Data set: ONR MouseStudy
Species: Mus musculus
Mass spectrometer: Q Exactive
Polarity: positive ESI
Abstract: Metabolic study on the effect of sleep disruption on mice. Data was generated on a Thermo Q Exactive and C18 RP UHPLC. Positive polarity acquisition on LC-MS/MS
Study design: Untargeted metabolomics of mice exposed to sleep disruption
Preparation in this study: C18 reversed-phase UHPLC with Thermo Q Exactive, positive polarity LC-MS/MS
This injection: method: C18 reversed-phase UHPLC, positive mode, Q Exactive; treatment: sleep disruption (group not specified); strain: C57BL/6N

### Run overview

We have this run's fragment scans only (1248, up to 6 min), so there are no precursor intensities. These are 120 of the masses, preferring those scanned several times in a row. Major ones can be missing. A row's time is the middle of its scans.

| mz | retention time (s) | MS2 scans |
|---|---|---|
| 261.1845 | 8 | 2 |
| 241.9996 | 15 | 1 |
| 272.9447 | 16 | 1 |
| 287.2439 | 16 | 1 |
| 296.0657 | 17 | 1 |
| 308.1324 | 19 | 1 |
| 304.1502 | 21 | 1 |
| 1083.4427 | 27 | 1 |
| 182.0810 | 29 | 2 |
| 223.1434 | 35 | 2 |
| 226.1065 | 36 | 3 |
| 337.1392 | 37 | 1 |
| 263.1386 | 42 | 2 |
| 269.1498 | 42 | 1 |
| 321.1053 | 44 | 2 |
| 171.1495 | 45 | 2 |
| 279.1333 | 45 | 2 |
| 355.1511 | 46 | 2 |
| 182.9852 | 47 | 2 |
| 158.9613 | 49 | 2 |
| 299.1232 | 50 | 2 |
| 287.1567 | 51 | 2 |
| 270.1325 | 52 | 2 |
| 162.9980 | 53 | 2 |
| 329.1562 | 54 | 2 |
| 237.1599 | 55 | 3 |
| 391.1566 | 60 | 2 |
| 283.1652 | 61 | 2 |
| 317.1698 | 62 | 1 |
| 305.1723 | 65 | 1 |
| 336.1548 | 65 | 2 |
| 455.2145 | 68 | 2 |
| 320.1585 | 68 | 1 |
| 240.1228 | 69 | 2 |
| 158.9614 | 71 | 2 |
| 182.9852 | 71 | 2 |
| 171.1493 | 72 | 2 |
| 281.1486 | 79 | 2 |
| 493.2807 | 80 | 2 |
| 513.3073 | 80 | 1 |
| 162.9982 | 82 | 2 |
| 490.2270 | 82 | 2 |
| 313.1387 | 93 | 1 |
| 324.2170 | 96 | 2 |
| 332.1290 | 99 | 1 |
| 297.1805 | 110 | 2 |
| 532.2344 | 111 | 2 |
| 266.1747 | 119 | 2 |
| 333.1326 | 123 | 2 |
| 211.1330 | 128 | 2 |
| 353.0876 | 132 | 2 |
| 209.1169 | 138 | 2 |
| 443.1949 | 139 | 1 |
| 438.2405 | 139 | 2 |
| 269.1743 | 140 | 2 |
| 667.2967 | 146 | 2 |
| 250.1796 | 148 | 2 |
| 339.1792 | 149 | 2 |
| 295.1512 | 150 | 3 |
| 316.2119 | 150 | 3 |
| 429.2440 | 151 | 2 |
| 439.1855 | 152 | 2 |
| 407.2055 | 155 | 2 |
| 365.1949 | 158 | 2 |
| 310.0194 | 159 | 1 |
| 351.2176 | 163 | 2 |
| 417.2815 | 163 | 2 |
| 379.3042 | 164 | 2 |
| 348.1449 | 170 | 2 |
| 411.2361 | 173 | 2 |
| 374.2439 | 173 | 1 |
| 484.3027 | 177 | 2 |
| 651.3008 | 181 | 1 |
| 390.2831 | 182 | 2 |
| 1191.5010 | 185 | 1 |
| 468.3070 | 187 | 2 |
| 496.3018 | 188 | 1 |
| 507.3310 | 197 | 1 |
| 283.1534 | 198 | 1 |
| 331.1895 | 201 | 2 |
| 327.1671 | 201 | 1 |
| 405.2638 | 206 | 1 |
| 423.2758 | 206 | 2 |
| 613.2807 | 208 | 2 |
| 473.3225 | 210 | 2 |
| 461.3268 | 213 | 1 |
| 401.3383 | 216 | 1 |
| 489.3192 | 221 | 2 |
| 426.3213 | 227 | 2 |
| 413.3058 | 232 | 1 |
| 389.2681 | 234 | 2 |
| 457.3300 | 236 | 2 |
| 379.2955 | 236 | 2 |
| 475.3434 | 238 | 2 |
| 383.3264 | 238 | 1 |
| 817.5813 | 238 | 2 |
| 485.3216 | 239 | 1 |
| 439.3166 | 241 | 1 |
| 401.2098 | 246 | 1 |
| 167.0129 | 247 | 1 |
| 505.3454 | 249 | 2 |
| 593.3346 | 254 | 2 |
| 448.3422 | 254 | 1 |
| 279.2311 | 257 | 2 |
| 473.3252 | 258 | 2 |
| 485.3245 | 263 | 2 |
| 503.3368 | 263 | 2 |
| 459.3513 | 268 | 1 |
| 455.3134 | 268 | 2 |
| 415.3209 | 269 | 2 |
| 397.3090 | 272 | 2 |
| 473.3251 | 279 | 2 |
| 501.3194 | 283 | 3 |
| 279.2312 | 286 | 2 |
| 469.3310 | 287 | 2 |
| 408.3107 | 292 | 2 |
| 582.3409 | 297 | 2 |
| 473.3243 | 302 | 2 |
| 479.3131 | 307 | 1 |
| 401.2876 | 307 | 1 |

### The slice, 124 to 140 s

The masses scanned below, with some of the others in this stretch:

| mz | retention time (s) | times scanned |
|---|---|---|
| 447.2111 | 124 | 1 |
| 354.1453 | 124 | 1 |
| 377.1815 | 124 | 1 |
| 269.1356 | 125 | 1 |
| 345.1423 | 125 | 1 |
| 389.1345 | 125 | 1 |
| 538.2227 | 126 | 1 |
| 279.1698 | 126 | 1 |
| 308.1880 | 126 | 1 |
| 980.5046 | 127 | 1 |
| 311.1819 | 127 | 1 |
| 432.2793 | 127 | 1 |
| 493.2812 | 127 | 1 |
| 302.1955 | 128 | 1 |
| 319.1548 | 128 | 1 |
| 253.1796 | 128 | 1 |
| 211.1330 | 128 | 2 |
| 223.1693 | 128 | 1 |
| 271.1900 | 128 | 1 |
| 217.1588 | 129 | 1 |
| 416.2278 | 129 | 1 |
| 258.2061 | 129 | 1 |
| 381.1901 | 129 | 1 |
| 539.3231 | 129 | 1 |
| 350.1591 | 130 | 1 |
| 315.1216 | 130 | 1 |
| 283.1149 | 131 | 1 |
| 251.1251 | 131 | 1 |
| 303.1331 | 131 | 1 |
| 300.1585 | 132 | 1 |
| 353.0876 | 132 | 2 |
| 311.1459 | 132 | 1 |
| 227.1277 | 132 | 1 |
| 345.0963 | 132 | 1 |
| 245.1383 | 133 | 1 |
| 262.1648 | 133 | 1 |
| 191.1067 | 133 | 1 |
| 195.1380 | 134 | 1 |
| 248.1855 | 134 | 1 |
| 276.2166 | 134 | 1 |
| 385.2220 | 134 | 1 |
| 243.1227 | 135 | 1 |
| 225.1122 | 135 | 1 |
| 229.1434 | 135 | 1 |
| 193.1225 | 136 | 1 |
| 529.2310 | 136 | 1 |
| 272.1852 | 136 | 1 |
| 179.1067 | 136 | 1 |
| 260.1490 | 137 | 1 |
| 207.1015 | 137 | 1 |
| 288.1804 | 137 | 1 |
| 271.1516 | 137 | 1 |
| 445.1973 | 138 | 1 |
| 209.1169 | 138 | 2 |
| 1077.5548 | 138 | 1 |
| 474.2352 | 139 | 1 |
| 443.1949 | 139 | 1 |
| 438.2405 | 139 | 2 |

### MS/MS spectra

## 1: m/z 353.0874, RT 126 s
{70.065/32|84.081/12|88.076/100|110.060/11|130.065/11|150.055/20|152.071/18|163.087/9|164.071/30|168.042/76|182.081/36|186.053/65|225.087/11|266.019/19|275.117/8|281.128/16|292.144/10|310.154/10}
Small ions: 130.065 C9H8N+, 88.076 C4H10NO+, 84.081 C5H10N+, 70.065 C4H8N+. Possible markers: 70.065 (proline immonium). Ranked ion formulas (unconfirmed): C17H13N4O5+, score 0.18.

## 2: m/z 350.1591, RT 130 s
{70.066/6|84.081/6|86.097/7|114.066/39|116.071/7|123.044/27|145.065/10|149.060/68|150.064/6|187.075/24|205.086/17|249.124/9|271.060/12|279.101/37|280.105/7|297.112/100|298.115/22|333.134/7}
Likely formula C18H20O6 ([M+NH4]+, ion C18H24NO6+).
Peaks: 123.044 = C7H7O2+; 145.065 = C10H9O+; 149.060 = C9H9O2+; 187.075 = C12H11O2+; 205.086 = C12H13O3+; 279.101 = C18H15O3+; 297.112 = C18H17O4+ loss of 2 H2O + NH3; 333.134 = C18H21O6+ loss of NH3

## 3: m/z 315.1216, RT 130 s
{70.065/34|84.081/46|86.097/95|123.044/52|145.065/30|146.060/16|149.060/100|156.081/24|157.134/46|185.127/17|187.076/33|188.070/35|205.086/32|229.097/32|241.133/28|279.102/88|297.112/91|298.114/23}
Appears at about the same time as scan 2, and the two masses fit one molecule, C18H20O6, as [M+NH4]+ there and [M+H-H2O]+ here. Going by this scan only: Likely calcium adduct ion: CaC12H23N2O5+.

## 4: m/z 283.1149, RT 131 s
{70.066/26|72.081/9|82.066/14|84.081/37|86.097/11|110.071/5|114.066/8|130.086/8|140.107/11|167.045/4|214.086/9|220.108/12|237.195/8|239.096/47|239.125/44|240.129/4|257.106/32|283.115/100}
Losses from the precursor: CO2 to 239.125. Small ions: 86.097 C5H12N+, 84.081 C5H10N+, 82.066 C5H8N+, 72.081 C4H10N+, 70.066 C4H8N+. Possible markers: 86.097 (leucine or isoleucine immonium), 84.081 (lysine or pipecolate immonium), 70.066 (proline immonium).

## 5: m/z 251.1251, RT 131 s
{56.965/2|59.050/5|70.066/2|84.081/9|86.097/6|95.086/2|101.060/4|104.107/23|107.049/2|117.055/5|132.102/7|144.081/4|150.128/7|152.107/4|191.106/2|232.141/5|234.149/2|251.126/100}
Small ions: 144.081 C10H10N+, 117.055 C5H9O3+, 104.107 C5H14NO+, 95.086 C7H11+, 86.097 C5H12N+, 84.081 C5H10N+, 70.066 C4H8N+, 59.050 C3H7O+. Possible markers: 104.107 (choline), 86.097 (leucine or isoleucine immonium), 84.081 (lysine or pipecolate immonium).

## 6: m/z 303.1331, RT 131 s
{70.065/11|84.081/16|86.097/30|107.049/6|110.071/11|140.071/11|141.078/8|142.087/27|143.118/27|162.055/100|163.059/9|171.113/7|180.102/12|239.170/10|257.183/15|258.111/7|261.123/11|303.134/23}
Likely formula C16H18N2O4 ([M+H]+, ion C16H19N2O4+).
Peaks: 70.065 = C4H8N+; 84.081 = C5H10N+; 86.097 = C5H12N+; 107.049 = C7H7O+; 140.071 = C7H10NO2+; 142.087 = C7H12NO2+; 162.055 = C9H8NO2+; 171.113 = C8H15N2O2+; 180.102 = C10H14NO2+; 258.111 = C15H16NO3+ loss of CH3NO; 261.123 = C14H17N2O3+ loss of C2H2O; 303.134 = precursor

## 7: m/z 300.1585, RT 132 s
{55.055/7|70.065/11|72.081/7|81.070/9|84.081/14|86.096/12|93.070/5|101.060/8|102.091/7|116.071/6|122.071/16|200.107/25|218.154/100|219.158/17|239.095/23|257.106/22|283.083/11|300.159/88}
Ranked ion formulas (unconfirmed): C18H22NO3+, score 0.69. If right, neutral C18H21NO3, [M+H]+. Assuming C18H22NO3+: assigned ions: 218.154 C14H20NO+, 200.107 C13H14NO+, 116.071 C5H10NO2+, 102.091 C5H12NO+, 101.060 C5H9O2+, 93.070 C7H9+, 86.096 C5H12N+, 84.081 C5H10N+, 81.070 C6H9+, 72.081 C4H10N+, 70.065 C4H8N+, 55.055 C4H7+.

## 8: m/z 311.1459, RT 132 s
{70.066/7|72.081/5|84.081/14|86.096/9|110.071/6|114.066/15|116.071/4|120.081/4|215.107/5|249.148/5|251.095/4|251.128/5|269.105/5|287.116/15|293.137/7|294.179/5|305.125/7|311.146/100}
Losses from the precursor: H2O to 293.137. Small ions: 120.081 C8H10N+, 116.071 C5H10NO2+, 86.096 C5H12N+, 84.081 C5H10N+, 72.081 C4H10N+, 70.066 C4H8N+. Possible markers: 120.081 (phenylalanine immonium), 86.096 (leucine or isoleucine immonium), 84.081 (lysine or pipecolate immonium).

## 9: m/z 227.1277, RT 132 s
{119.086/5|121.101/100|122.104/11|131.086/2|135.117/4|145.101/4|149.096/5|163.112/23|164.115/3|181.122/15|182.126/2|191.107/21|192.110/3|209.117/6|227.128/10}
Ion formula C12H19O4+; adduct and structure open.
Peaks: 119.086 = C9H11+; 135.117 = C10H15+ loss of C2H4O4; 149.096 = C10H13O+ loss of C2H6O3; 163.112 = C11H15O+ loss of CH2O2 + H2O; 181.122 = C11H17O2+ loss of CH2O2; 191.107 = C12H15O2+ loss of 2 H2O; 209.117 = C12H17O3+ loss of H2O; 227.128 = precursor

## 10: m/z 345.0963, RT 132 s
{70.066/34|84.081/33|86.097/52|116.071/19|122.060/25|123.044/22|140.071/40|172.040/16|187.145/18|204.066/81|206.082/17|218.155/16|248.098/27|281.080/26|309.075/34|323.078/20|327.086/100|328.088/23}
Losses from the precursor: H2O to 327.086, 2 H2O to 309.075, CH2O2 + H2O to 281.080. Small ions: 116.071 C5H10NO2+, 86.097 C5H12N+, 84.081 C5H10N+, 70.066 C4H8N+. Possible markers: 86.097 (leucine or isoleucine immonium), 84.081 (lysine or pipecolate immonium), 70.066 (proline immonium).

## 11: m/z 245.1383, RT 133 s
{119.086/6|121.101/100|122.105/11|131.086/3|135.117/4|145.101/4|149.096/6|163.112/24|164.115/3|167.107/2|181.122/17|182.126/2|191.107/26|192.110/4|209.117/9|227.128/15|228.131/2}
Likely formula C12H20O5 ([M+H]+, ion C12H21O5+).
Peaks: 119.086 = C9H11+; 135.117 = C10H15+; 149.096 = C10H13O+; 163.112 = C11H15O+; 181.122 = C11H17O2+ loss of CH2O2 + H2O; 191.107 = C12H15O2+ loss of 3 H2O; 209.117 = C12H17O3+ loss of 2 H2O; 227.128 = C12H19O4+ loss of H2O

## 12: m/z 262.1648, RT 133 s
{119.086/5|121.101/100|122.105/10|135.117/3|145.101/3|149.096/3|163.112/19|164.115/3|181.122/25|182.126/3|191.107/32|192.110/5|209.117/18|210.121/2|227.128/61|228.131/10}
Elutes with scan 11, and the two masses fit one molecule, C12H20O5, as [M+H]+ there and [M+NH4]+ here. That would make the ion C12H24NO5+.
Peaks: 119.086 = C9H11+; 163.112 = C11H15O+; 181.122 = C11H17O2+; 191.107 = C12H15O2+; 209.117 = C12H17O3+ loss of 2 H2O + NH3; 227.128 = C12H19O4+ loss of H2O + NH3

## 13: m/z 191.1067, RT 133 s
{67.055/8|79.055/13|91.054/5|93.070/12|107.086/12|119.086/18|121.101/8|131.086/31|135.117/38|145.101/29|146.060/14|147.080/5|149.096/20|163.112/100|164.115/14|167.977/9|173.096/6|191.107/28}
Ion formula C12H15O2+; adduct and structure open.
Peaks: 67.055 = C5H7+; 79.055 = C6H7+; 91.054 = C7H7+; 93.070 = C7H9+ loss of C5H6O2; 107.086 = C8H11+ loss of C4H4O2; 119.086 = C9H11+ loss of C3H4O2; 131.086 = C10H11+ loss of C2H4O2; 135.117 = C10H15+ loss of C2O2; 145.101 = C11H13+ loss of CH2O2; 147.080 = C10H11O+ loss of C2H4O; 149.096 = C10H13O+ loss of C2H2O; 163.112 = C11H15O+ loss of CO; 173.096 = C12H13O+ loss of H2O; 191.107 = precursor

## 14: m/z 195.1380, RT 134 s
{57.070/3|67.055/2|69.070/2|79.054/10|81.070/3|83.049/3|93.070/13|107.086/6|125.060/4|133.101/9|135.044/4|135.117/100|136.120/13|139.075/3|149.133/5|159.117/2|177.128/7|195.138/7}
Ion formula C12H19O2+; adduct and structure open.
Peaks: 79.054 = C6H7+; 93.070 = C7H9+; 107.086 = C8H11+ loss of C4H8O2; 125.060 = C7H9O2+ loss of C5H10; 133.101 = C10H13+ loss of C2H6O2; 135.117 = C10H15+ loss of C2H4O2; 149.133 = C11H17+ loss of CH2O2; 177.128 = C12H17O+ loss of H2O; 195.138 = precursor

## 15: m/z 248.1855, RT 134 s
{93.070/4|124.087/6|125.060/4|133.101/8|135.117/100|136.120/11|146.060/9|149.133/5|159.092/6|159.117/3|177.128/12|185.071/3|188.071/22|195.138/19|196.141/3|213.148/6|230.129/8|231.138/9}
Likely formula C12H22O4 ([M+NH4]+, ion C12H26NO4+).
Peaks: 93.070 = C7H9+; 133.101 = C10H13+; 135.117 = C10H15+; 149.133 = C11H17+; 177.128 = C12H17O+; 195.138 = C12H19O2+ loss of 2 H2O + NH3; 213.148 = C12H21O3+ loss of H2O + NH3

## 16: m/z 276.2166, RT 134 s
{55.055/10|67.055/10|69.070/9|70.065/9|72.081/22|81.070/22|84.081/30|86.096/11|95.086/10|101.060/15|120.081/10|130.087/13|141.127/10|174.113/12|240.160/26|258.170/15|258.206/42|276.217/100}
Likely formula C14H29NO4 ([M+H]+, ion C14H30NO4+).
Peaks: 55.055 = C4H7+; 67.055 = C5H7+; 69.070 = C5H9+; 70.065 = C4H8N+; 72.081 = C4H10N+; 81.070 = C6H9+; 84.081 = C5H10N+; 86.096 = C5H12N+; 95.086 = C7H11+; 101.060 = C5H9O2+; 120.081 = C8H10N+; 130.087 = C6H12NO2+; 141.127 = C9H17O+; 174.113 = C8H16NO3+; 258.206 = C14H28NO3+ loss of H2O; 276.217 = precursor

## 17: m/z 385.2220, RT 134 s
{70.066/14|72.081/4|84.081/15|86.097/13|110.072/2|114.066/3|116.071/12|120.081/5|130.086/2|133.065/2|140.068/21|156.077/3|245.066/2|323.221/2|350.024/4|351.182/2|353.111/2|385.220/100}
Small ions: 120.081 C8H10N+, 116.071 C5H10NO2+, 86.097 C5H12N+, 84.081 C5H10N+, 72.081 C4H10N+, 70.066 C4H8N+. Possible markers: 120.081 (phenylalanine immonium), 86.097 (leucine or isoleucine immonium), 84.081 (lysine or pipecolate immonium). Ranked ion formulas (unconfirmed): C21H29N4O3+, score 0.17.

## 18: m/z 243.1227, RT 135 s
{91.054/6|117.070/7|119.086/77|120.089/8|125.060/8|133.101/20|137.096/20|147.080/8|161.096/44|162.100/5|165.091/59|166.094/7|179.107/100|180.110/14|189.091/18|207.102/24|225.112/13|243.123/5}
Ion formula C12H19O5+; adduct and structure open.
Peaks: 91.054 = C7H7+; 117.070 = C9H9+; 119.086 = C9H11+; 125.060 = C7H9O2+; 133.101 = C10H13+; 137.096 = C9H13O+; 147.080 = C10H11O+; 161.096 = C11H13O+; 165.091 = C10H13O2+ loss of C2H6O3; 179.107 = C11H15O2+ loss of CH2O2 + H2O; 189.091 = C12H13O2+ loss of 3 H2O; 207.102 = C12H15O3+ loss of 2 H2O; 225.112 = C12H17O4+ loss of H2O; 243.123 = precursor

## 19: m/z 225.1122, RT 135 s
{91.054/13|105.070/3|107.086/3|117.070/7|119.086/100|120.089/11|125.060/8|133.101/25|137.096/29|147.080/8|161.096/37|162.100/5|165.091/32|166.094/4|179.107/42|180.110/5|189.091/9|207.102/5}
Ion formula C12H17O4+; adduct and structure open.
Peaks: 91.054 = C7H7+; 117.070 = C9H9+; 119.086 = C9H11+; 125.060 = C7H9O2+; 133.101 = C10H13+ loss of C2H4O4; 137.096 = C9H13O+ loss of C3H4O3; 147.080 = C10H11O+ loss of C2H6O3; 161.096 = C11H13O+ loss of CH2O2 + H2O; 165.091 = C10H13O2+ loss of C2H4O2; 179.107 = C11H15O2+ loss of CH2O2; 189.091 = C12H13O2+ loss of 2 H2O; 207.102 = C12H15O3+ loss of H2O

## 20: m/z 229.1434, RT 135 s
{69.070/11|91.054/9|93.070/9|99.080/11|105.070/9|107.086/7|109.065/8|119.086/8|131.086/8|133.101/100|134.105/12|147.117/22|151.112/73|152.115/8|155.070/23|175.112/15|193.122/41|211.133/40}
Likely formula C12H20O4 ([M+H]+, ion C12H21O4+).
Peaks: 69.070 = C5H9+; 91.054 = C7H7+; 93.070 = C7H9+; 99.080 = C6H11O+; 105.070 = C8H9+; 107.086 = C8H11+; 109.065 = C7H9O+; 119.086 = C9H11+; 131.086 = C10H11+; 133.101 = C10H13+; 147.117 = C11H15+; 151.112 = C10H15O+ loss of C2H6O3; 155.070 = C8H11O3+ loss of C4H10O; 175.112 = C12H15O+ loss of 3 H2O; 193.122 = C12H17O2+ loss of 2 H2O; 211.133 = C12H19O3+ loss of H2O
Candidates for C12H20O4 [M+H]+, with the chance of each: 11-hydroxy-9,10-dihydrojasmonic acid, CC(O)CCCC1C(=O)CCC1CC(=O)O, p=0.09; 12-hydroxy-9,10-dihydrojasmonic acid, O=C(O)CC1CCC(=O)C1CCCCCO, p=0.06; CCC(O)CCC1C(=O)CCC1CC(=O)O (in silico), p=0.03; not listed, p=0.82

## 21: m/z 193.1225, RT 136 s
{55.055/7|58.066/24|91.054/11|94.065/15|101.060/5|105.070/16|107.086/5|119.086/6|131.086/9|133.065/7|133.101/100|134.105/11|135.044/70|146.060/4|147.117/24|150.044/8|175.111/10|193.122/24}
Appears at about the same time as scan 20, and the two masses fit one molecule, C12H20O4, as [M+H]+ there and [M+H-2H2O]+ here. That would make the ion C12H17O2+.
Peaks: 55.055 = C4H7+; 91.054 = C7H7+; 101.060 = C5H9O2+ loss of C7H8; 105.070 = C8H9+ loss of C4H8O2; 107.086 = C8H11+ loss of C4H6O2; 119.086 = C9H11+ loss of C3H6O2; 131.086 = C10H11+ loss of C2H6O2; 133.065 = C9H9O+ loss of C3H8O; 133.101 = C10H13+ loss of C2H4O2; 135.044 = C8H7O2+ loss of C4H10; 147.117 = C11H15+ loss of CH2O2; 175.111 = C12H15O+ loss of H2O; 193.122 = precursor
Candidates for C12H16O2 [M+H]+, with the chance of each: CC(=O)OC1CC2CC1C1CC=CC21, p=0.11; C=C(C)C1C=CC2(C)OC(=O)CC2C1, p=0.06; not listed, p=0.83

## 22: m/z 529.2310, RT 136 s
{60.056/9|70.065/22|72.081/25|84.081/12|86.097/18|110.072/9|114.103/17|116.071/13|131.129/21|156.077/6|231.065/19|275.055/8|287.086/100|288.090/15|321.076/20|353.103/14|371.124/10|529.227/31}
Best ion formula, uncertain: C26H33N4O8+. A better scan would help confirm this.
Peaks: 70.065 = C4H8N+; 72.081 = C4H10N+; 84.081 = C5H10N+; 86.097 = C5H12N+; 110.072 = C5H8N3+; 114.103 = C5H12N3+; 116.071 = C5H10NO2+; 131.129 = C5H15N4+; 156.077 = C6H10N3O2+; 321.076 = C19H13O5+; 353.103 = C20H17O6+; 371.124 = C19H19N2O6+; 529.227 = precursor
Candidates for C26H32N4O8 [M+H]+, with the chance of each: NC(Cc1ccccc1)C(=O)NC(CCC(=O)O)C(=O)NC(CO)C(=O)NC(Cc1ccccc1)C(=O)O (in silico), p=0.14; not listed, p=0.86

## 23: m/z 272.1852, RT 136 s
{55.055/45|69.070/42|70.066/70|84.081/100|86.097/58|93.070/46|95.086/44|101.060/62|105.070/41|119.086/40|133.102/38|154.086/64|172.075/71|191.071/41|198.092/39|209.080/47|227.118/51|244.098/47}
Best ion formula, uncertain: C14H26NO4+.
Peaks: 55.055 = C4H7+; 69.070 = C5H9+; 70.066 = C4H8N+; 84.081 = C5H10N+; 86.097 = C5H12N+; 93.070 = C7H9+; 95.086 = C7H11+; 101.060 = C5H9O2+; 105.070 = C8H9+; 119.086 = C9H11+; 133.102 = C10H13+; 154.086 = C8H12NO2+

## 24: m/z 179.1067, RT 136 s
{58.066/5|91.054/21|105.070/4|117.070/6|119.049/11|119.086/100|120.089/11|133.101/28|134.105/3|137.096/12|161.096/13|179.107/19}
Likely formula C11H14O2 ([M+H]+, ion C11H15O2+).
Peaks: 91.054 = C7H7+ loss of C4H8O2; 117.070 = C9H9+ loss of C2H6O2; 119.049 = C8H7O+ loss of C3H8O; 119.086 = C9H11+ loss of C2H4O2; 133.101 = C10H13+ loss of CH2O2; 137.096 = C9H13O+ loss of C2H2O; 161.096 = C11H13O+ loss of H2O; 179.107 = precursor

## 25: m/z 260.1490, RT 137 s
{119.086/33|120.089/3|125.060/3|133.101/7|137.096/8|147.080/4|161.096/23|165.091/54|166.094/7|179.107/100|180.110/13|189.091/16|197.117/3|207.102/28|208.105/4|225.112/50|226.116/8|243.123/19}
Likely formula C12H18O5 ([M+NH4]+, ion C12H22NO5+).
Peaks: 119.086 = C9H11+; 133.101 = C10H13+; 137.096 = C9H13O+; 147.080 = C10H11O+; 161.096 = C11H13O+; 165.091 = C10H13O2+; 179.107 = C11H15O2+; 189.091 = C12H13O2+; 207.102 = C12H15O3+ loss of 2 H2O + NH3; 225.112 = C12H17O4+ loss of H2O + NH3; 243.123 = C12H19O5+ loss of NH3

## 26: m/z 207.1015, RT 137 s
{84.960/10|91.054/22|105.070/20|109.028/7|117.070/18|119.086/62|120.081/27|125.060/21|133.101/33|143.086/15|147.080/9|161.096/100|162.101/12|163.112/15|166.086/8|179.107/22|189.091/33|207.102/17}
Appears at about the same time as scan 25, and together they fit one molecule, C12H18O5, as [M+NH4]+ there and [M+H-2H2O]+ here. The ion is then C12H15O3+.
Peaks: 91.054 = C7H7+; 105.070 = C8H9+; 109.028 = C6H5O2+ loss of C6H10O; 117.070 = C9H9+ loss of C3H6O3; 119.086 = C9H11+ loss of C3H4O3; 125.060 = C7H9O2+ loss of C5H6O; 133.101 = C10H13+ loss of C2H2O3; 143.086 = C11H11+ loss of CH2O2 + H2O; 147.080 = C10H11O+ loss of C2H4O2; 161.096 = C11H13O+ loss of CH2O2; 163.112 = C11H15O+ loss of CO2; 179.107 = C11H15O2+ loss of CO; 189.091 = C12H13O2+ loss of H2O; 207.102 = precursor

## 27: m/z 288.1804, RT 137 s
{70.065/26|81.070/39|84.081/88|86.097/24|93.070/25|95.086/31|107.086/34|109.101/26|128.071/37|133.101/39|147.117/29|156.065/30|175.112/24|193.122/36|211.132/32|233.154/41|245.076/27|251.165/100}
Best ion formula, uncertain: C14H26NO5+.
Peaks: 70.065 = C4H8N+; 81.070 = C6H9+; 84.081 = C5H10N+; 86.097 = C5H12N+; 93.070 = C7H9+; 95.086 = C7H11+; 107.086 = C8H11+; 109.101 = C8H13+; 128.071 = C6H10NO2+; 133.101 = C10H13+; 147.117 = C11H15+; 156.065 = C7H10NO3+; 175.112 = C12H15O+; 193.122 = C12H17O2+; 211.132 = C12H19O3+ loss of C2H7NO2

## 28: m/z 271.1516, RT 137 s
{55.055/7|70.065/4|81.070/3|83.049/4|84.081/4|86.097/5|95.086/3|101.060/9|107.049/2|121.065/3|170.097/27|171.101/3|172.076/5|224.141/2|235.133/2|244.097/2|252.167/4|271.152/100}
Small ions: 95.086 C7H11+, 86.097 C5H12N+, 84.081 C5H10N+, 81.070 C6H9+, 70.065 C4H8N+, 55.055 C4H7+. Possible markers: 86.097 (leucine or isoleucine immonium).

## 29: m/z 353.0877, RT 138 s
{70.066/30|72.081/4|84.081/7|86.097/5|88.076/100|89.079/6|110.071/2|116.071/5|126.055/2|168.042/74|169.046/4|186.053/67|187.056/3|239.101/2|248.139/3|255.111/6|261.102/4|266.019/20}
Likely metal adduct ion.

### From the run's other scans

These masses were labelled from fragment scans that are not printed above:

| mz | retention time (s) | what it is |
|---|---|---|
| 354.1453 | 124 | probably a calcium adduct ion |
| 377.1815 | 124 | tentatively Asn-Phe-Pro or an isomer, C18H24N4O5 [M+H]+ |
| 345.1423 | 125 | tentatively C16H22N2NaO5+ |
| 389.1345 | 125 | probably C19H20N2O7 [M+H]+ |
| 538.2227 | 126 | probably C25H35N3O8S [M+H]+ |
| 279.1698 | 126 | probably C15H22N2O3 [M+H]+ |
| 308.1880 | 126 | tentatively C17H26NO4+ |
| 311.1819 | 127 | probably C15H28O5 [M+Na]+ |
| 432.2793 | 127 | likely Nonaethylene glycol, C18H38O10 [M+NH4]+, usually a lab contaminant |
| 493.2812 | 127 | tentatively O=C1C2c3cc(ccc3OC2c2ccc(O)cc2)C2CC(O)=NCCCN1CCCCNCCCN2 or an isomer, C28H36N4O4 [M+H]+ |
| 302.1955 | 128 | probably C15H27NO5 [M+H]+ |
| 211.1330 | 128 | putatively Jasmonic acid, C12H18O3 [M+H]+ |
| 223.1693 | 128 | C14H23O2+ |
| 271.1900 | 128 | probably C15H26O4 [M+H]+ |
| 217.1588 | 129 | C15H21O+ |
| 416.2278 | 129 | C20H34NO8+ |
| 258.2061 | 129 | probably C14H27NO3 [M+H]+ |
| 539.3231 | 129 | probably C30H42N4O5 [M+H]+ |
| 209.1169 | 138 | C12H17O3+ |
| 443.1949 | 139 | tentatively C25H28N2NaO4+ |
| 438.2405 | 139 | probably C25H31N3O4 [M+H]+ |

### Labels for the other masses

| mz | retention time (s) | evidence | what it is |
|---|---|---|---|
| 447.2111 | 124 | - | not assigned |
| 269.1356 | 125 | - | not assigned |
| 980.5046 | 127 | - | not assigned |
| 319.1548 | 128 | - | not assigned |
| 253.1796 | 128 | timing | probably [M+H-H2O]+ of the molecule that gives 271.1900 (C15H26O4) |
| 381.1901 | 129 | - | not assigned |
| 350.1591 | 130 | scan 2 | probably C18H20O6 [M+NH4]+ |
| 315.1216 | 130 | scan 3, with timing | probably [M+H-H2O]+ of the molecule that gives 350.1591 (C18H20O6) |
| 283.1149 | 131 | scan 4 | not assigned |
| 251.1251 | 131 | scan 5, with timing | probably [M+Na]+ of the molecule that gives 229.1434 (C12H20O4) |
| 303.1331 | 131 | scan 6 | probably C16H18N2O4 [M+H]+ |
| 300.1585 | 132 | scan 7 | not assigned |
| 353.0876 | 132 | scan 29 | probably a metal adduct ion |
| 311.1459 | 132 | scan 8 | not assigned |
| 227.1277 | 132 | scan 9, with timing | probably [M+H-H2O]+ of the molecule that gives 245.1383 (C12H20O5) |
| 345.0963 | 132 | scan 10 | not assigned |
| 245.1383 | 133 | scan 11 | probably C12H20O5 [M+H]+ |
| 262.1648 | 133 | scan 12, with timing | probably [M+NH4]+ of the molecule that gives 245.1383 (C12H20O5) |
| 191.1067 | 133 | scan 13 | C12H15O2+ |
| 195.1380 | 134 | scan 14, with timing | probably [M+H-2H2O]+ of the molecule that gives 248.1855 (C12H22O4) |
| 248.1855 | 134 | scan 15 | probably C12H22O4 [M+NH4]+ |
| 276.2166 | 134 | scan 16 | probably C14H29NO4 [M+H]+ |
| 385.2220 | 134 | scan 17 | not assigned |
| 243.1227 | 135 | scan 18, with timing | probably [M+H]+ of the molecule that gives 260.1490 (C12H18O5) |
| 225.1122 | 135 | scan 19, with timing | probably [M+H-H2O]+ of the molecule that gives 260.1490 (C12H18O5) |
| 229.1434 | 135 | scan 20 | probably C12H20O4 [M+H]+ |
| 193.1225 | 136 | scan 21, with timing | probably [M+H-2H2O]+ of the molecule that gives 229.1434 (C12H20O4) |
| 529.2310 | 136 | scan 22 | tentatively C26H33N4O8+ |
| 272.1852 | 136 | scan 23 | tentatively C14H26NO4+ |
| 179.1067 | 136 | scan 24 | probably C11H14O2 [M+H]+ |
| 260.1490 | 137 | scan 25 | probably C12H18O5 [M+NH4]+ |
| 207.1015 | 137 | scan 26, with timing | probably [M+H-2H2O]+ of the molecule that gives 260.1490 (C12H18O5) |
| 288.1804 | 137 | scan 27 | tentatively C14H26NO5+ |
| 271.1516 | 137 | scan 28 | not assigned |
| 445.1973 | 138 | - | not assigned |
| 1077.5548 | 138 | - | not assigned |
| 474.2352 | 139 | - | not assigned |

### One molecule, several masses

- At 128 s, 2 masses probably come from one molecule, C15H26O4: 271.1900 [M+H]+ and 253.1796 [M+H-H2O]+.
- At 130 s, 2 masses probably come from one molecule, C18H20O6: 350.1591 [M+NH4]+ and 315.1216 [M+H-H2O]+.
- At 133 s, 3 masses probably come from one molecule, C12H20O5: 245.1383 [M+H]+, 262.1648 [M+NH4]+ and 227.1277 [M+H-H2O]+.
- At 134 s, 2 masses probably come from one molecule, C12H22O4: 248.1855 [M+NH4]+ and 195.1380 [M+H-2H2O]+.
- At 135 s, 3 masses probably come from one molecule, C12H20O4: 229.1434 [M+H]+, 251.1251 [M+Na]+ and 193.1225 [M+H-2H2O]+.
- At 137 s, 4 masses probably come from one molecule, C12H18O5: 260.1490 [M+NH4]+, 243.1227 [M+H]+, 225.1122 [M+H-H2O]+ and 207.1015 [M+H-2H2O]+.